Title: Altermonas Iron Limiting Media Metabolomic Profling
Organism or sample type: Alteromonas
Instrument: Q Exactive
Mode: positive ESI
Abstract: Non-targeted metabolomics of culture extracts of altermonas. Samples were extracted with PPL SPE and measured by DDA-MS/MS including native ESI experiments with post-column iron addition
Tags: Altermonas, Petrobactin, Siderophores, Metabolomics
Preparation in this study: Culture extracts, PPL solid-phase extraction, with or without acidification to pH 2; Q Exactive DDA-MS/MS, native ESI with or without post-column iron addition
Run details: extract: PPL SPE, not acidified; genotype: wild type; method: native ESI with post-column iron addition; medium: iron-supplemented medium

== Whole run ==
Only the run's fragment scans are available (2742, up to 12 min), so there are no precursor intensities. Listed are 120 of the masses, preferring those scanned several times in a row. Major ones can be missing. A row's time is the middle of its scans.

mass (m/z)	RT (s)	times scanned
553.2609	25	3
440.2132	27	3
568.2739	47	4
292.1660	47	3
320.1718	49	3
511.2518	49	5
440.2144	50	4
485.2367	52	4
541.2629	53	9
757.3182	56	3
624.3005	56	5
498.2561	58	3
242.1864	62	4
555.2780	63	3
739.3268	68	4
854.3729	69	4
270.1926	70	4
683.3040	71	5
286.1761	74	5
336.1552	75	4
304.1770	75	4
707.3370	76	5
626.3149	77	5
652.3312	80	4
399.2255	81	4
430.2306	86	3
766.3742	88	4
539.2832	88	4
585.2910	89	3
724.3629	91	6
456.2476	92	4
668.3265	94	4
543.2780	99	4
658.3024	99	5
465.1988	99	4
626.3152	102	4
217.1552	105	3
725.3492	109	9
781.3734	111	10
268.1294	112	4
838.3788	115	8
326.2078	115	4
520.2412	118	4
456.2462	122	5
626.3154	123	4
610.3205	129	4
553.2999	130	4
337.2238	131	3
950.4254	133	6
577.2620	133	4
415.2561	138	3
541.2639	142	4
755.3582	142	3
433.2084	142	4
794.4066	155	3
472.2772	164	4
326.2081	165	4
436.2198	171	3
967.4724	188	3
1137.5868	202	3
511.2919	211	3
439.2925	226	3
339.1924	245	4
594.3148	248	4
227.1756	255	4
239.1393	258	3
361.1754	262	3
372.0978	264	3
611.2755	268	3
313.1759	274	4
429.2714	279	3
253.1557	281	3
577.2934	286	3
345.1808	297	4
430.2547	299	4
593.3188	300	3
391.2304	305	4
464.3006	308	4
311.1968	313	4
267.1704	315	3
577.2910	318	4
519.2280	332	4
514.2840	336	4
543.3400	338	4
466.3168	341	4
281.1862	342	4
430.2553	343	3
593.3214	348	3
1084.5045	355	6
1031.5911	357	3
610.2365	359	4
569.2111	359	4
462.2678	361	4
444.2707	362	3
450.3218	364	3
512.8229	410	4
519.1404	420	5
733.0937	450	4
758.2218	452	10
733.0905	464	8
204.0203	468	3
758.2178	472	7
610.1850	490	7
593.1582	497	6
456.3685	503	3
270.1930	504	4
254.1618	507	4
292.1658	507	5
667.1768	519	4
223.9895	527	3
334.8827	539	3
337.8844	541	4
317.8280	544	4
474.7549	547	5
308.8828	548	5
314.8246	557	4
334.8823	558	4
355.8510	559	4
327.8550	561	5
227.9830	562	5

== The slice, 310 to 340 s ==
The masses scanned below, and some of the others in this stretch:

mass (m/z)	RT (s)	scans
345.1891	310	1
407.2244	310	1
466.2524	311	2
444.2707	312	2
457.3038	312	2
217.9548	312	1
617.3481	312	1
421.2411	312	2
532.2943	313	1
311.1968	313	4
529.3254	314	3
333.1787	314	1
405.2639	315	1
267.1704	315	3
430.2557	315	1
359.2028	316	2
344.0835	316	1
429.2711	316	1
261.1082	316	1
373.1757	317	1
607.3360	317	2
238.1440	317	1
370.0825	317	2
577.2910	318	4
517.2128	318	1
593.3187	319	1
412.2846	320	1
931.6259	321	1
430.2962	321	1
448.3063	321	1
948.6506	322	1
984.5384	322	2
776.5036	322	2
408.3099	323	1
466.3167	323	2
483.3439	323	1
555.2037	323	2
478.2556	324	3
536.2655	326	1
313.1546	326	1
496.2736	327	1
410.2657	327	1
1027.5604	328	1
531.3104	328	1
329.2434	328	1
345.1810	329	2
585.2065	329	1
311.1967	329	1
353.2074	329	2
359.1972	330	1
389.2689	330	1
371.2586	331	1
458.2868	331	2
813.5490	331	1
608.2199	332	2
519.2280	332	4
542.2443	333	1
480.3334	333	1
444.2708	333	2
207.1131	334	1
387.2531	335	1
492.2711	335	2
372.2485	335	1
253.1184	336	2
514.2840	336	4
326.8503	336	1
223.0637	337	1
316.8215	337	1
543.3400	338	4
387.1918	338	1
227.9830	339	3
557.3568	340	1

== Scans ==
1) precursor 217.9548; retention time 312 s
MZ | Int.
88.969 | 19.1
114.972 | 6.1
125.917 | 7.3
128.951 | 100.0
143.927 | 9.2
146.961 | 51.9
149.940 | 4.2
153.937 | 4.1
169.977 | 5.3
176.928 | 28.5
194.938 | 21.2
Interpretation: Likely inorganic or metal-containing ion.

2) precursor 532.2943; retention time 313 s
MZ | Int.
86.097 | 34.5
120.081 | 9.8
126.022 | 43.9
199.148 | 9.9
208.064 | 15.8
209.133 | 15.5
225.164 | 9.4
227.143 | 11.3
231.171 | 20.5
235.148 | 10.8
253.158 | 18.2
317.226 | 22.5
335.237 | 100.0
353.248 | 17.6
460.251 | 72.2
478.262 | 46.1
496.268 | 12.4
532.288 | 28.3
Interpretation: Likely formula C26H45NO8S ([M+H]+, ion C26H46NO8S+). Class: Steroids and steroid derivatives.
Assigned peaks: 86.097 C5H12N+; 120.081 C8H10N+; 126.022 C2H8NO3S+; 199.148 C15H19+; 208.064 C7H14NO4S+; 209.133 C16H17+; 225.164 C17H21+; 227.143 C16H19O+; 235.148 C18H19+; 253.158 C18H21O+; 317.226 C24H29+; 335.237 C24H31O+; 353.248 C24H33O2+; 460.251 C26H38NO4S+; 478.262 C26H40NO5S+ loss of 3 H2O

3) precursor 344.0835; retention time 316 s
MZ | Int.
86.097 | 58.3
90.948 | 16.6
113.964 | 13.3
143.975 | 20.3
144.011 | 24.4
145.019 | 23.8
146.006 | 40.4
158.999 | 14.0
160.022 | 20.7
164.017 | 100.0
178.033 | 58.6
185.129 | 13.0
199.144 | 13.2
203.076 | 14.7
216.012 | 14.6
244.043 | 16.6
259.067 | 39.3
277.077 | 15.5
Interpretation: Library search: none. Formula candidates: C14H19ClN3O3S+, score 0.32. Small ions: 86.097 C5H12N+. Often a marker: 86.097 (leucine or isoleucine immonium); isomers are possible.

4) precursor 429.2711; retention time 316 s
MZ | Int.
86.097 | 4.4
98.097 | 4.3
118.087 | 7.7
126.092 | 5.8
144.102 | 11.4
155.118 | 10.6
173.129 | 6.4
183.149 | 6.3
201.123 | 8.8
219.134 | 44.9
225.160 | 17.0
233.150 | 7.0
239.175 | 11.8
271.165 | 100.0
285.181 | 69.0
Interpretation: Best formula C20H36N4O6 as [M+H]+; not identified further.
Assigned peaks: 86.097 C5H12N+; 98.097 C6H12N+; 118.087 C5H12NO2+; 126.092 C7H12NO+; 144.102 C7H14NO2+; 155.118 C8H15N2O+; 173.129 C8H17N2O2+; 183.149 C10H19N2O+; 201.123 C9H17N2O3+; 219.134 C9H19N2O4+; 225.160 C12H21N2O2+; 233.150 C10H21N2O4+; 239.175 C13H23N2O2+; 271.165 C13H23N2O4+; 285.181 C14H25N2O4+

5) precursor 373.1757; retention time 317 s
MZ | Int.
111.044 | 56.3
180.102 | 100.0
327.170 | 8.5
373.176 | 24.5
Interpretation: Likely formula C20H24N2O5 ([M+H]+, ion C20H25N2O5+).
Ranked candidates for C20H24N2O5 [M+H]+: O=C(O)C(Cc1ccccc1)NC(=O)C1CCCN1Cc1ccc(CO)o1 (in silico) 0.22; something else 0.78
Assigned peaks: 111.044 C6H7O2+; 180.102 C10H14NO2+; 327.170 C19H23N2O3+ loss of CH2O2; 373.176 precursor

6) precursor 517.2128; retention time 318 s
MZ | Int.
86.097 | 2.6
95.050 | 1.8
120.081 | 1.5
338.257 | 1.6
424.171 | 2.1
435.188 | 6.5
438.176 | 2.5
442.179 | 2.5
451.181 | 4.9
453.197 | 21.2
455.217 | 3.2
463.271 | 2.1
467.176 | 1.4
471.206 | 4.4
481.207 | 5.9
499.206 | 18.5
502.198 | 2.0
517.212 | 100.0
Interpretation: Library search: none. Formula: undetermined. Losses from the precursor: CH2O2 + H2O to 453.197. Small ions: 120.081 C8H10N+, 95.050 C6H7O+, 86.097 C5H12N+.

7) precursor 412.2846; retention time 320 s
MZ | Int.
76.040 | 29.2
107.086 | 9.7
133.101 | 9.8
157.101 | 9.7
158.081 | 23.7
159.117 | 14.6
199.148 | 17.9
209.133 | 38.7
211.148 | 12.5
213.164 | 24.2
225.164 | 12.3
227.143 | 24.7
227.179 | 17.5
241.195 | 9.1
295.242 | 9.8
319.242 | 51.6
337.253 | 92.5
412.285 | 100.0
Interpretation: Composition C26H38NO3+; not identified further. Possibly formed in the source.
Assigned peaks: 76.040 C2H6NO2+; 107.086 C8H11+; 133.101 C10H13+; 157.101 C12H13+; 158.081 C7H12NO3+; 159.117 C12H15+; 199.148 C15H19+; 209.133 C16H17+; 211.148 C16H19+; 213.164 C16H21+; 225.164 C17H21+; 227.143 C16H19O+; 227.179 C17H23+; 241.195 C18H25+; 295.242 C22H31+; 319.242 C24H31+ loss of C2H7NO3; 337.253 C24H33O+ loss of C2H5NO2; 412.285 precursor

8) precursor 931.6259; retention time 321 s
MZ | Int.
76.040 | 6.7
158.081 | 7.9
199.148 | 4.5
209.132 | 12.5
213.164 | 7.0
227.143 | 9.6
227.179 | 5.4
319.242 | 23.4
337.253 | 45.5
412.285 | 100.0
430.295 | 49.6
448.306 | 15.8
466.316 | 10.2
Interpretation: Composition C52H87N2O12+; not identified further.
Assigned peaks: 76.040 C2H6NO2+; 158.081 C7H12NO3+; 199.148 C15H19+; 209.132 C16H17+; 213.164 C16H21+; 227.143 C16H19O+; 319.242 C24H31+; 337.253 C24H33O+; 412.285 C26H38NO3+; 430.295 C26H40NO4+; 448.306 C26H42NO5+; 466.316 C26H44NO6+

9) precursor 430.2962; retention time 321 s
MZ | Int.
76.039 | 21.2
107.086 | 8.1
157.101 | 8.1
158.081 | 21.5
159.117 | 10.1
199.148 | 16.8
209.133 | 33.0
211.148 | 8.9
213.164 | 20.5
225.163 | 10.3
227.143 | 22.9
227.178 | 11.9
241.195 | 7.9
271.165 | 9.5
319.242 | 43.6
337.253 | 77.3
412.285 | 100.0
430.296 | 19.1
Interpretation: Composition C26H40NO4+; not identified further.
Assigned peaks: 76.039 C2H6NO2+; 107.086 C8H11+; 157.101 C12H13+; 158.081 C7H12NO3+; 159.117 C12H15+; 199.148 C15H19+; 209.133 C16H17+; 211.148 C16H19+; 213.164 C16H21+; 225.163 C17H21+; 227.143 C16H19O+; 241.195 C18H25+; 319.242 C24H31+; 337.253 C24H33O+ loss of C2H7NO3; 412.285 C26H38NO3+ loss of H2O; 430.296 precursor

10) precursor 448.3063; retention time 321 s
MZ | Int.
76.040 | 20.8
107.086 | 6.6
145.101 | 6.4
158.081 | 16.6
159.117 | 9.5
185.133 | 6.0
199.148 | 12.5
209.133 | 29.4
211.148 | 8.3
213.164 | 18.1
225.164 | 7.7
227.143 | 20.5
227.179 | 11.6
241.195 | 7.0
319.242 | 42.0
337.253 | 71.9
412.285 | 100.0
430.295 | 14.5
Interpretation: Composition C26H42NO5+; not identified further.
Assigned peaks: 76.040 C2H6NO2+; 107.086 C8H11+; 145.101 C11H13+; 158.081 C7H12NO3+; 159.117 C12H15+; 185.133 C14H17+; 199.148 C15H19+; 209.133 C16H17+; 211.148 C16H19+; 213.164 C16H21+; 225.164 C17H21+; 227.143 C16H19O+; 227.179 C17H23+; 241.195 C18H25+; 319.242 C24H31+; 337.253 C24H33O+; 412.285 C26H38NO3+ loss of 2 H2O; 430.295 C26H40NO4+ loss of H2O

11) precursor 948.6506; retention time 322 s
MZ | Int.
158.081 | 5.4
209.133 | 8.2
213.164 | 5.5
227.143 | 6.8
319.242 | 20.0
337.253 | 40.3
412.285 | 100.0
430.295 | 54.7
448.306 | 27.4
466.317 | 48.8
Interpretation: [2M+NH4]+ of C26H43NO6; best candidate, uncertain: glycocholic acid, CC(CCC(=O)NCC(=O)O)C1CCC2C3C(O)CC4CC(O)CCC4(C)C3CC(O)C12C. This ion alone may not settle the call.
Assigned peaks: 158.081 C7H12NO3+; 209.133 C16H17+; 213.164 C16H21+; 227.143 C16H19O+; 319.242 C24H31+; 337.253 C24H33O+; 412.285 C26H38NO3+; 430.295 C26H40NO4+; 448.306 C26H42NO5+; 466.317 C26H44NO6+

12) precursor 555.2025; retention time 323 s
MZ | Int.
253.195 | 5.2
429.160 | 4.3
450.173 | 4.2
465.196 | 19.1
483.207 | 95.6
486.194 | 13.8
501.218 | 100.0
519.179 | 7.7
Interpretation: Best formula C26H28ClFN8O3 as [M+H]+; not identified further.
Assigned peaks: 253.195 C19H25+; 501.218 C26H26FN8O2+

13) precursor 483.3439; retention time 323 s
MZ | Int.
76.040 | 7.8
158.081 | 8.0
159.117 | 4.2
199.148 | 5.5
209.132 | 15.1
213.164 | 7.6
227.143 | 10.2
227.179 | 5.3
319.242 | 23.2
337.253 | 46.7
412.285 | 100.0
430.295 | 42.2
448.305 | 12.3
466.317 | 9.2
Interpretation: Elutes with scan 11, and the two masses fit one molecule, C26H43NO6, as [2M+NH4]+ there and [M+NH4]+ here. Level 3: C26H43NO6 | [M+NH4]+ | glycocholic acid or isomer | CC(CCC(=O)NCC(=O)O)C1CCC2C3C(O)CC4CC(O)CCC4(C)C3CC(O)C12C.
Assigned peaks: 76.040 C2H6NO2+; 158.081 C7H12NO3+; 159.117 C12H15+; 199.148 C15H19+; 209.132 C16H17+; 213.164 C16H21+; 227.143 C16H19O+; 319.242 C24H31+; 337.253 C24H33O+; 412.285 C26H38NO3+; 430.295 C26H40NO4+ loss of 2 H2O + NH3

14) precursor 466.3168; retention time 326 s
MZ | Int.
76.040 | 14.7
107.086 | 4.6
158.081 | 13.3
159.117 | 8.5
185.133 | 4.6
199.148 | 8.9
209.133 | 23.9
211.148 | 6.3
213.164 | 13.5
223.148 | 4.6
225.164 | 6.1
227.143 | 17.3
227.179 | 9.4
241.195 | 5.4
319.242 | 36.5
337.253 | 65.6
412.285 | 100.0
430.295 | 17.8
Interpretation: Appears at about the same time as scan 11, and together they fit one molecule, C26H43NO6, as [2M+NH4]+ there and [M+H]+ here. C26H43NO6, seen as [M+H]+. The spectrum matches glycocholic acid, CC(CCC(=O)NCC(=O)O)C1CCC2C3C(O)CC4CC(O)CCC4(C)C3CC(O)C12C (MSI level 2).
Assigned peaks: 76.040 C2H6NO2+; 107.086 C8H11+; 158.081 C7H12NO3+ (*C(C)CCC(=O)NCC(=O)O); 159.117 C12H15+; 185.133 C14H17+; 199.148 C15H19+; 209.133 C16H17+; 211.148 C16H19+; 213.164 C16H21+; 223.148 C17H19+; 225.164 C17H21+; 227.143 C16H19O+; 227.179 C17H23+; 241.195 C18H25+; 319.242 C24H31+; 337.253 C24H33O+; 412.285 C26H38NO3+ loss of 3 H2O; 430.295 C26H40NO4+ loss of 2 H2O

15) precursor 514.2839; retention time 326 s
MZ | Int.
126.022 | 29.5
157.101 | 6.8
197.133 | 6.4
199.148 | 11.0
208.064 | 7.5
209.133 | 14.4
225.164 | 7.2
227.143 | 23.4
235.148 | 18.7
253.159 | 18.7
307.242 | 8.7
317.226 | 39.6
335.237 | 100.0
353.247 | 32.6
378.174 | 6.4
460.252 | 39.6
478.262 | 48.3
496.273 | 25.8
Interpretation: Composition C26H44NO7S+; not identified further. Class: Steroids and steroid derivatives.
Assigned peaks: 126.022 C2H8NO3S+; 157.101 C12H13+; 197.133 C15H17+; 199.148 C15H19+; 208.064 C7H14NO4S+; 209.133 C16H17+; 225.164 C17H21+; 227.143 C16H19O+; 235.148 C18H19+; 253.159 C18H21O+; 307.242 C23H31+; 317.226 C24H29+; 335.237 C24H31O+; 353.247 C24H33O2+; 460.252 C26H38NO4S+ loss of 3 H2O; 478.262 C26H40NO5S+ loss of 2 H2O; 496.273 C26H42NO6S+ loss of H2O

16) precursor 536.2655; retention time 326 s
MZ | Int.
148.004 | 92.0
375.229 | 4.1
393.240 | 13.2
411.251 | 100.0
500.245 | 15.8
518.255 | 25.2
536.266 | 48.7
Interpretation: [M+Na]+ of C26H43NO7S; probably CC(CCC(=O)NCCS(=O)(=O)O)C1CCC2C3C(O)CC4CC(=O)CCC4(C)C3CC(O)C12C or a near isomer.
Ranked candidates for C26H43NO7S [M+Na]+: CC(CCC(=O)NCCS(=O)(=O)O)C1CCC2C3C(O)CC4CC(=O)CCC4(C)C3CC(O)C12C 0.29; something else 0.71
Assigned peaks: 411.251 C24H36NaO4+; 518.255 C26H41NNaO6S+ loss of H2O; 536.266 precursor

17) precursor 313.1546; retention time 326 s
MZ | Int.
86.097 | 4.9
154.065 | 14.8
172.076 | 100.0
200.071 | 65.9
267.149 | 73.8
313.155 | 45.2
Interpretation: Likely formula C18H20N2O3 ([M+H]+, ion C18H21N2O3+).
Assigned peaks: 86.097 C5H12N+; 154.065 C11H8N+; 172.076 C11H10NO+; 200.071 C12H10NO2+; 267.149 C17H19N2O+ loss of CH2O2; 313.155 precursor

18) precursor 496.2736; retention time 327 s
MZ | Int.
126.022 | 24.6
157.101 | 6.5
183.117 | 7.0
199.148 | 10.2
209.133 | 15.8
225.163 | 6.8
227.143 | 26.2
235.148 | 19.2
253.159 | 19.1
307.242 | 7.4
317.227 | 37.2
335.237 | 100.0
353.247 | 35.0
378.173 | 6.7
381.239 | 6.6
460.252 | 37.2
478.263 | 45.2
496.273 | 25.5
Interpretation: Composition C26H42NO6S+; not identified further.
Assigned peaks: 126.022 C2H8NO3S+; 157.101 C12H13+; 183.117 C14H15+; 199.148 C15H19+; 209.133 C16H17+; 225.163 C17H21+; 227.143 C16H19O+; 235.148 C18H19+; 253.159 C18H21O+; 307.242 C23H31+; 317.227 C24H29+; 335.237 C24H31O+; 353.247 C24H33O2+; 378.173 C20H28NO4S+; 460.252 C26H38NO4S+ loss of 2 H2O; 478.263 C26H40NO5S+ loss of H2O; 496.273 precursor

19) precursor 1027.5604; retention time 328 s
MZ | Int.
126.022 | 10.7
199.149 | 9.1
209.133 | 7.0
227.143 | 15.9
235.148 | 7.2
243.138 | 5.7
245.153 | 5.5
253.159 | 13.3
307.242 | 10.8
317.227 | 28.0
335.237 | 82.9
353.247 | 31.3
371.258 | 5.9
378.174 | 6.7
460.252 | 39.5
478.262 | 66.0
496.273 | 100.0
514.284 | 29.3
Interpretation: Elutes with scan 16, and together they fit one molecule, C26H43NO7S, as [M+Na]+ there and [2M+H]+ here. So this ion is probably C52H87N2O14S2+.
Assigned peaks: 126.022 C2H8NO3S+; 199.149 C15H19+; 227.143 C16H19O+; 243.138 C16H19O2+; 245.153 C16H21O2+; 371.258 C24H35O3+; 378.174 C20H28NO4S+; 460.252 C26H38NO4S+; 478.262 C26H40NO5S+; 496.273 C26H42NO6S+; 514.284 C26H44NO7S+

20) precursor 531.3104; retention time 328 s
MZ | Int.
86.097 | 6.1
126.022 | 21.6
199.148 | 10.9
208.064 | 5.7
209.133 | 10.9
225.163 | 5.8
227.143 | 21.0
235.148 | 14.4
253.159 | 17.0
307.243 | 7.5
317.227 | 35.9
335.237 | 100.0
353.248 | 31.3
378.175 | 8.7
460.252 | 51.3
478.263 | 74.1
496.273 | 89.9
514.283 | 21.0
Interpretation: Comes out with scan 16, and the two masses fit one molecule, C26H43NO7S, as [M+Na]+ there and [M+NH4]+ here. That would make the ion C26H47N2O7S+.
Assigned peaks: 126.022 C2H8NO3S+; 199.148 C15H19+; 209.133 C16H17+; 225.163 C17H21+; 227.143 C16H19O+; 307.243 C23H31+; 460.252 C26H38NO4S+; 478.263 C26H40NO5S+ loss of 2 H2O + NH3; 496.273 C26H42NO6S+ loss of H2O + NH3; 514.283 C26H44NO7S+ loss of NH3

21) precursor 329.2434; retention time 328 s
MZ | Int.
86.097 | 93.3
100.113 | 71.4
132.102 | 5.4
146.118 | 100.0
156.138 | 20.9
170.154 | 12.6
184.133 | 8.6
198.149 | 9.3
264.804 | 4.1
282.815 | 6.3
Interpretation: Likely formula C17H32N2O4 ([M+H]+, ion C17H33N2O4+). Class: Carboxylic acids and derivatives.
Assigned peaks: 86.097 C5H12N+; 100.113 C6H14N+; 132.102 C6H14NO2+; 146.118 C7H16NO2+; 156.138 C9H18NO+; 170.154 C10H20NO+; 184.133 C10H18NO2+; 198.149 C11H20NO2+

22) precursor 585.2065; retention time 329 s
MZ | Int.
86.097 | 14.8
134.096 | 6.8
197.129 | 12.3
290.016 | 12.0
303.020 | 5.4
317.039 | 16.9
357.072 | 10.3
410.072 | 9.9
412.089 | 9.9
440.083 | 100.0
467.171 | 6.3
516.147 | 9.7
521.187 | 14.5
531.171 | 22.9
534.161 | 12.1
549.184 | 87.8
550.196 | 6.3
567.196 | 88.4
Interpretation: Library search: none. Formula candidates: C27H34N2NaO11+, score 0.79. The first would be C27H34N2O11 as [M+Na]+. Under C27H34N2NaO11+: fragments: 567.196 C27H32N2NaO10+, 516.147 C23H27NNaO11+, 467.171 C26H27O8+, 412.089 C17H18NO11+, 410.072 C17H16NO11+, 357.072 C17H13N2O7+, 197.129 C10H17N2O2+, 134.096 C9H12N+, 86.097 C5H12N+. Losses from the precursor: H2O to 567.196, 2 H2O to 549.184.

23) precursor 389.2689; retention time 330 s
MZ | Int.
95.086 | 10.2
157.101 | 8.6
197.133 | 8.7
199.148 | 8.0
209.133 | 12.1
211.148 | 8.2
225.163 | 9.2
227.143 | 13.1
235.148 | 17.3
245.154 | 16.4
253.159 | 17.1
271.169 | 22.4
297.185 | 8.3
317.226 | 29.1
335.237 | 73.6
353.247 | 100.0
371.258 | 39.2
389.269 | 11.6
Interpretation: Composition C24H37O4+; not identified further. Class: Steroids and steroid derivatives.
Assigned peaks: 95.086 C7H11+; 157.101 C12H13+; 197.133 C15H17+; 199.148 C15H19+; 209.133 C16H17+; 211.148 C16H19+; 225.163 C17H21+; 227.143 C16H19O+; 245.154 C16H21O2+; 271.169 C18H23O2+; 317.226 C24H29+; 335.237 C24H31O+ loss of 3 H2O; 353.247 C24H33O2+ loss of 2 H2O; 371.258 C24H35O3+ loss of H2O; 389.269 precursor

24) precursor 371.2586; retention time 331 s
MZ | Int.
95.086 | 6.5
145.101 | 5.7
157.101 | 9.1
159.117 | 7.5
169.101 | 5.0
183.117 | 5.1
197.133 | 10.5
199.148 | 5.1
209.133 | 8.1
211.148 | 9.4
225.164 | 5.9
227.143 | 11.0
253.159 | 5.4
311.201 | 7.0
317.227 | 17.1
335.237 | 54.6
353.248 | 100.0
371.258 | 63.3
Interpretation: Composition C24H35O3+; not identified further.
Assigned peaks: 95.086 C7H11+; 145.101 C11H13+; 157.101 C12H13+; 159.117 C12H15+; 169.101 C13H13+; 183.117 C14H15+; 197.133 C15H17+; 199.148 C15H19+; 209.133 C16H17+; 211.148 C16H19+; 225.164 C17H21+; 227.143 C16H19O+; 253.159 C18H21O+; 311.201 C21H27O2+ loss of C3H8O; 317.227 C24H29+ loss of 3 H2O; 335.237 C24H31O+ loss of 2 H2O; 353.248 C24H33O2+ loss of H2O; 371.258 precursor

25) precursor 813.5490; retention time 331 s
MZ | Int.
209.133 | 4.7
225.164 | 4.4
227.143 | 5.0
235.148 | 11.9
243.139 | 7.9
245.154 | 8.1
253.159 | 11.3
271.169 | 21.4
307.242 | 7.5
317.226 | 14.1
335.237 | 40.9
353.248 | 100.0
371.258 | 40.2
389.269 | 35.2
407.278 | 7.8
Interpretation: Composition C48H77O10+; not identified further.
Assigned peaks: 209.133 C16H17+; 225.164 C17H21+; 227.143 C16H19O+; 235.148 C18H19+; 243.139 C16H19O2+; 245.154 C16H21O2+; 253.159 C18H21O+; 271.169 C18H23O2+; 307.242 C23H31+; 317.226 C24H29+; 335.237 C24H31O+; 353.248 C24H33O2+; 371.258 C24H35O3+; 389.269 C24H37O4+; 407.278 C24H39O5+

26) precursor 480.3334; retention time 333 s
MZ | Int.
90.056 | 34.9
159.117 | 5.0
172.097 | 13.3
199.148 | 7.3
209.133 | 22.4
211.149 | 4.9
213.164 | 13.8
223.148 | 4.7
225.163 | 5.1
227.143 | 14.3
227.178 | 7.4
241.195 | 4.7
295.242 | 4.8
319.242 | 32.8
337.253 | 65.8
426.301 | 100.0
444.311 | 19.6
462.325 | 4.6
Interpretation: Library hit: Ala-CA; C27H45NO6; [M+H]+; CC(NC(=O)CCC(C)C1CCC2C3C(O)CC4CC(O)CCC4(C)C3CC(O)C12C)C(=O)O.
Assigned peaks: 90.056 C3H8NO2+; 159.117 C12H15+; 172.097 C8H14NO3+ (*C(C)CCC(=O)NC(C)C(=O)O); 199.148 C15H19+; 209.133 C16H17+; 211.149 C16H19+; 213.164 C16H21+; 223.148 C17H19+; 225.163 C17H21+; 227.143 C16H19O+; 241.195 C18H25+; 319.242 C24H31+; 337.253 C24H33O+; 426.301 C27H40NO3+ loss of 3 H2O; 444.311 C27H42NO4+ loss of 2 H2O

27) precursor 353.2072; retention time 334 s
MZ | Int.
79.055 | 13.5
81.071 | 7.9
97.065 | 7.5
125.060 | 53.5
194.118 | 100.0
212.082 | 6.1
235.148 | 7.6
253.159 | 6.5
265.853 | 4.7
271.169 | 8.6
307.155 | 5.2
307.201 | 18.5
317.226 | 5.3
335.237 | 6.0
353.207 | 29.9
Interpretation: Likely formula C18H28N2O5 ([M+H]+, ion C18H29N2O5+). Class: Carboxylic acids and derivatives.
Assigned peaks: 79.055 C6H7+; 81.071 C6H9+; 97.065 C6H9O+; 125.060 C7H9O2+; 194.118 C11H16NO2+; 307.155 C17H23O5+ loss of CH6N2; 307.201 C17H27N2O3+ loss of CH2O2; 353.207 precursor

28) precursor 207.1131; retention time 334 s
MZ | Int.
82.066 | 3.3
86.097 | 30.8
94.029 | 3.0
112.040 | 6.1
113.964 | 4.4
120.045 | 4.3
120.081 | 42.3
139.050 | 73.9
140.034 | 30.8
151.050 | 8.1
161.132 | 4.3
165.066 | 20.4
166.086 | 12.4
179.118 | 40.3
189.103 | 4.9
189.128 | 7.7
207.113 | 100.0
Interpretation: Composition C11H15N2O2+; not identified further.
Assigned peaks: 82.066 C5H8N+; 86.097 C5H12N+; 94.029 C5H4NO+; 112.040 C5H6NO2+ loss of C6H9N; 120.045 C7H6NO+ loss of C4H9NO; 120.081 C8H10N+ loss of C3H5NO2; 139.050 C6H7N2O2+ loss of C5H8; 151.050 C7H7N2O2+ loss of C4H8; 165.066 C8H9N2O2+ loss of C3H6; 166.086 C9H12NO2+ loss of C2H3N; 179.118 C10H15N2O+ loss of CO; 189.103 C11H13N2O+ loss of H2O; 207.113 precursor

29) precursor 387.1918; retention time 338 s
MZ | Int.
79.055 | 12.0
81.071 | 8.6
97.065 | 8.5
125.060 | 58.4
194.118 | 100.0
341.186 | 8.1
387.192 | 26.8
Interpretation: Likely formula C21H26N2O5 ([M+H]+, ion C21H27N2O5+).
Assigned peaks: 79.055 C6H7+; 81.071 C6H9+; 97.065 C6H9O+; 125.060 C7H9O2+; 194.118 C11H16NO2+; 341.186 C20H25N2O3+ loss of CH2O2; 387.192 precursor

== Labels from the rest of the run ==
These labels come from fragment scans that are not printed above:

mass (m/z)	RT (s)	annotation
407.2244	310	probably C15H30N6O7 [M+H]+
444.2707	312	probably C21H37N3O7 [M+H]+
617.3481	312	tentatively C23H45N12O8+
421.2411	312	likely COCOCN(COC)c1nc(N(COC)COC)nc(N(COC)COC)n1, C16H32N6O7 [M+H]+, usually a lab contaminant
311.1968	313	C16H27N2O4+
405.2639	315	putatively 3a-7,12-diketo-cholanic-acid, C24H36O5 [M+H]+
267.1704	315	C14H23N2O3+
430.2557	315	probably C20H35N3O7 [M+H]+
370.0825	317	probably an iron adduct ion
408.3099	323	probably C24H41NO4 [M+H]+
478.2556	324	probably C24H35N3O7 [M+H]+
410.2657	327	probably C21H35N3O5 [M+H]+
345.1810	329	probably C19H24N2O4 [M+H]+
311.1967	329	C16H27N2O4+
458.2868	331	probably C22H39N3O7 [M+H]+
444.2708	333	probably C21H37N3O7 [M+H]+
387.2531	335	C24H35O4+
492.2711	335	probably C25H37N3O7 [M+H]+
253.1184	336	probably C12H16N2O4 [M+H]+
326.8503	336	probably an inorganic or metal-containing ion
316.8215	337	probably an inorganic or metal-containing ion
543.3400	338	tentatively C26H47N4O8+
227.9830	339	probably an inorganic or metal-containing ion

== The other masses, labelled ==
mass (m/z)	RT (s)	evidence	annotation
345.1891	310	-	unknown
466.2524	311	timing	probably [M+Na]+ of the molecule that gives 444.2707 (C21H37N3O7)
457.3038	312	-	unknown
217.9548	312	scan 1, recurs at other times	probably an inorganic or metal-containing ion (perhaps background, or a peak's tail)
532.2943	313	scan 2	probably C26H45NO8S [M+H]+
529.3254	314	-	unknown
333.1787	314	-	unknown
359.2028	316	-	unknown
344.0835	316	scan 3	unknown
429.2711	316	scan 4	probably C20H36N4O6 [M+H]+
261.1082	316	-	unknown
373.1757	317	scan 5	probably C20H24N2O5 [M+H]+
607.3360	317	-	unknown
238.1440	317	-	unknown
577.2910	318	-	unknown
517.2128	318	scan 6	unknown
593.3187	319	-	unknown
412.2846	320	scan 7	C26H38NO3+
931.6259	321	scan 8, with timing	probably [2M+H]+ of the molecule that gives 466.3167 (putatively glycocholic acid)
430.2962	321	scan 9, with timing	probably [M+H-2H2O]+ of the molecule that gives 466.3167 (putatively glycocholic acid)
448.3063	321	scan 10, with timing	probably [M+H-H2O]+ of the molecule that gives 466.3167 (putatively glycocholic acid)
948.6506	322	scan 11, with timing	probably [2M+NH4]+ of the molecule that gives 466.3167 (putatively glycocholic acid)
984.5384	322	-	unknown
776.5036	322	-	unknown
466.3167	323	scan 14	putatively glycocholic acid, C26H43NO6 [M+H]+
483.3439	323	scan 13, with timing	probably [M+NH4]+ of the molecule that gives 466.3167 (putatively glycocholic acid)
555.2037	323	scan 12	probably C26H28ClFN8O3 [M+H]+
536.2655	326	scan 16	likely CC(CCC(=O)NCCS(=O)(=O)O)C1CCC2C3C(O)CC4CC(=O)CCC4(C)C3CC(O)C12C or an isomer, C26H43NO7S [M+Na]+
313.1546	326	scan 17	probably C18H20N2O3 [M+H]+
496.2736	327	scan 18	C26H42NO6S+
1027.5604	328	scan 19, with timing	probably [2M+H]+ of the molecule that gives 536.2655 (C26H43NO7S)
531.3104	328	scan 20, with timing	probably [M+NH4]+ of the molecule that gives 536.2655 (C26H43NO7S)
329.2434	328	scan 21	probably C17H32N2O4 [M+H]+
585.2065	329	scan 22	unknown
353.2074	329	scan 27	probably C18H28N2O5 [M+H]+
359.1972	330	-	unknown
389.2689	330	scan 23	C24H37O4+
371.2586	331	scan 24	C24H35O3+
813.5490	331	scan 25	C48H77O10+
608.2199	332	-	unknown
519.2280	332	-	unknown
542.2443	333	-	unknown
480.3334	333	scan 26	putatively Ala-CA, C27H45NO6 [M+H]+
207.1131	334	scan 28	C11H15N2O2+
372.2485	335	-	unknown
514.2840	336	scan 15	C26H44NO7S+
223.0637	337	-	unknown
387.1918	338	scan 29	probably C21H26N2O5 [M+H]+
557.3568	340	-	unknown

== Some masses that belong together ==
- At 312 s, 2 masses probably come from one molecule, C21H37N3O7: 444.2707 [M+H]+ and 466.2524 [M+Na]+.
- At 323 s, 6 masses probably come from one molecule, putatively glycocholic acid (C26H43NO6): 466.3167 [M+H]+, 483.3439 [M+NH4]+, 448.3063 [M+H-H2O]+, 430.2962 [M+H-2H2O]+, 931.6259 [2M+H]+ and 948.6506 [2M+NH4]+.
- At 326 s, 3 masses probably come from one molecule, likely CC(CCC(=O)NCCS(=O)(=O)O)C1CCC2C3C(O)CC4CC(=O)CCC4(C)C3CC(O)C12C or an isomer (C26H43NO7S): 536.2655 [M+Na]+, 531.3104 [M+NH4]+ and 1027.5604 [2M+H]+.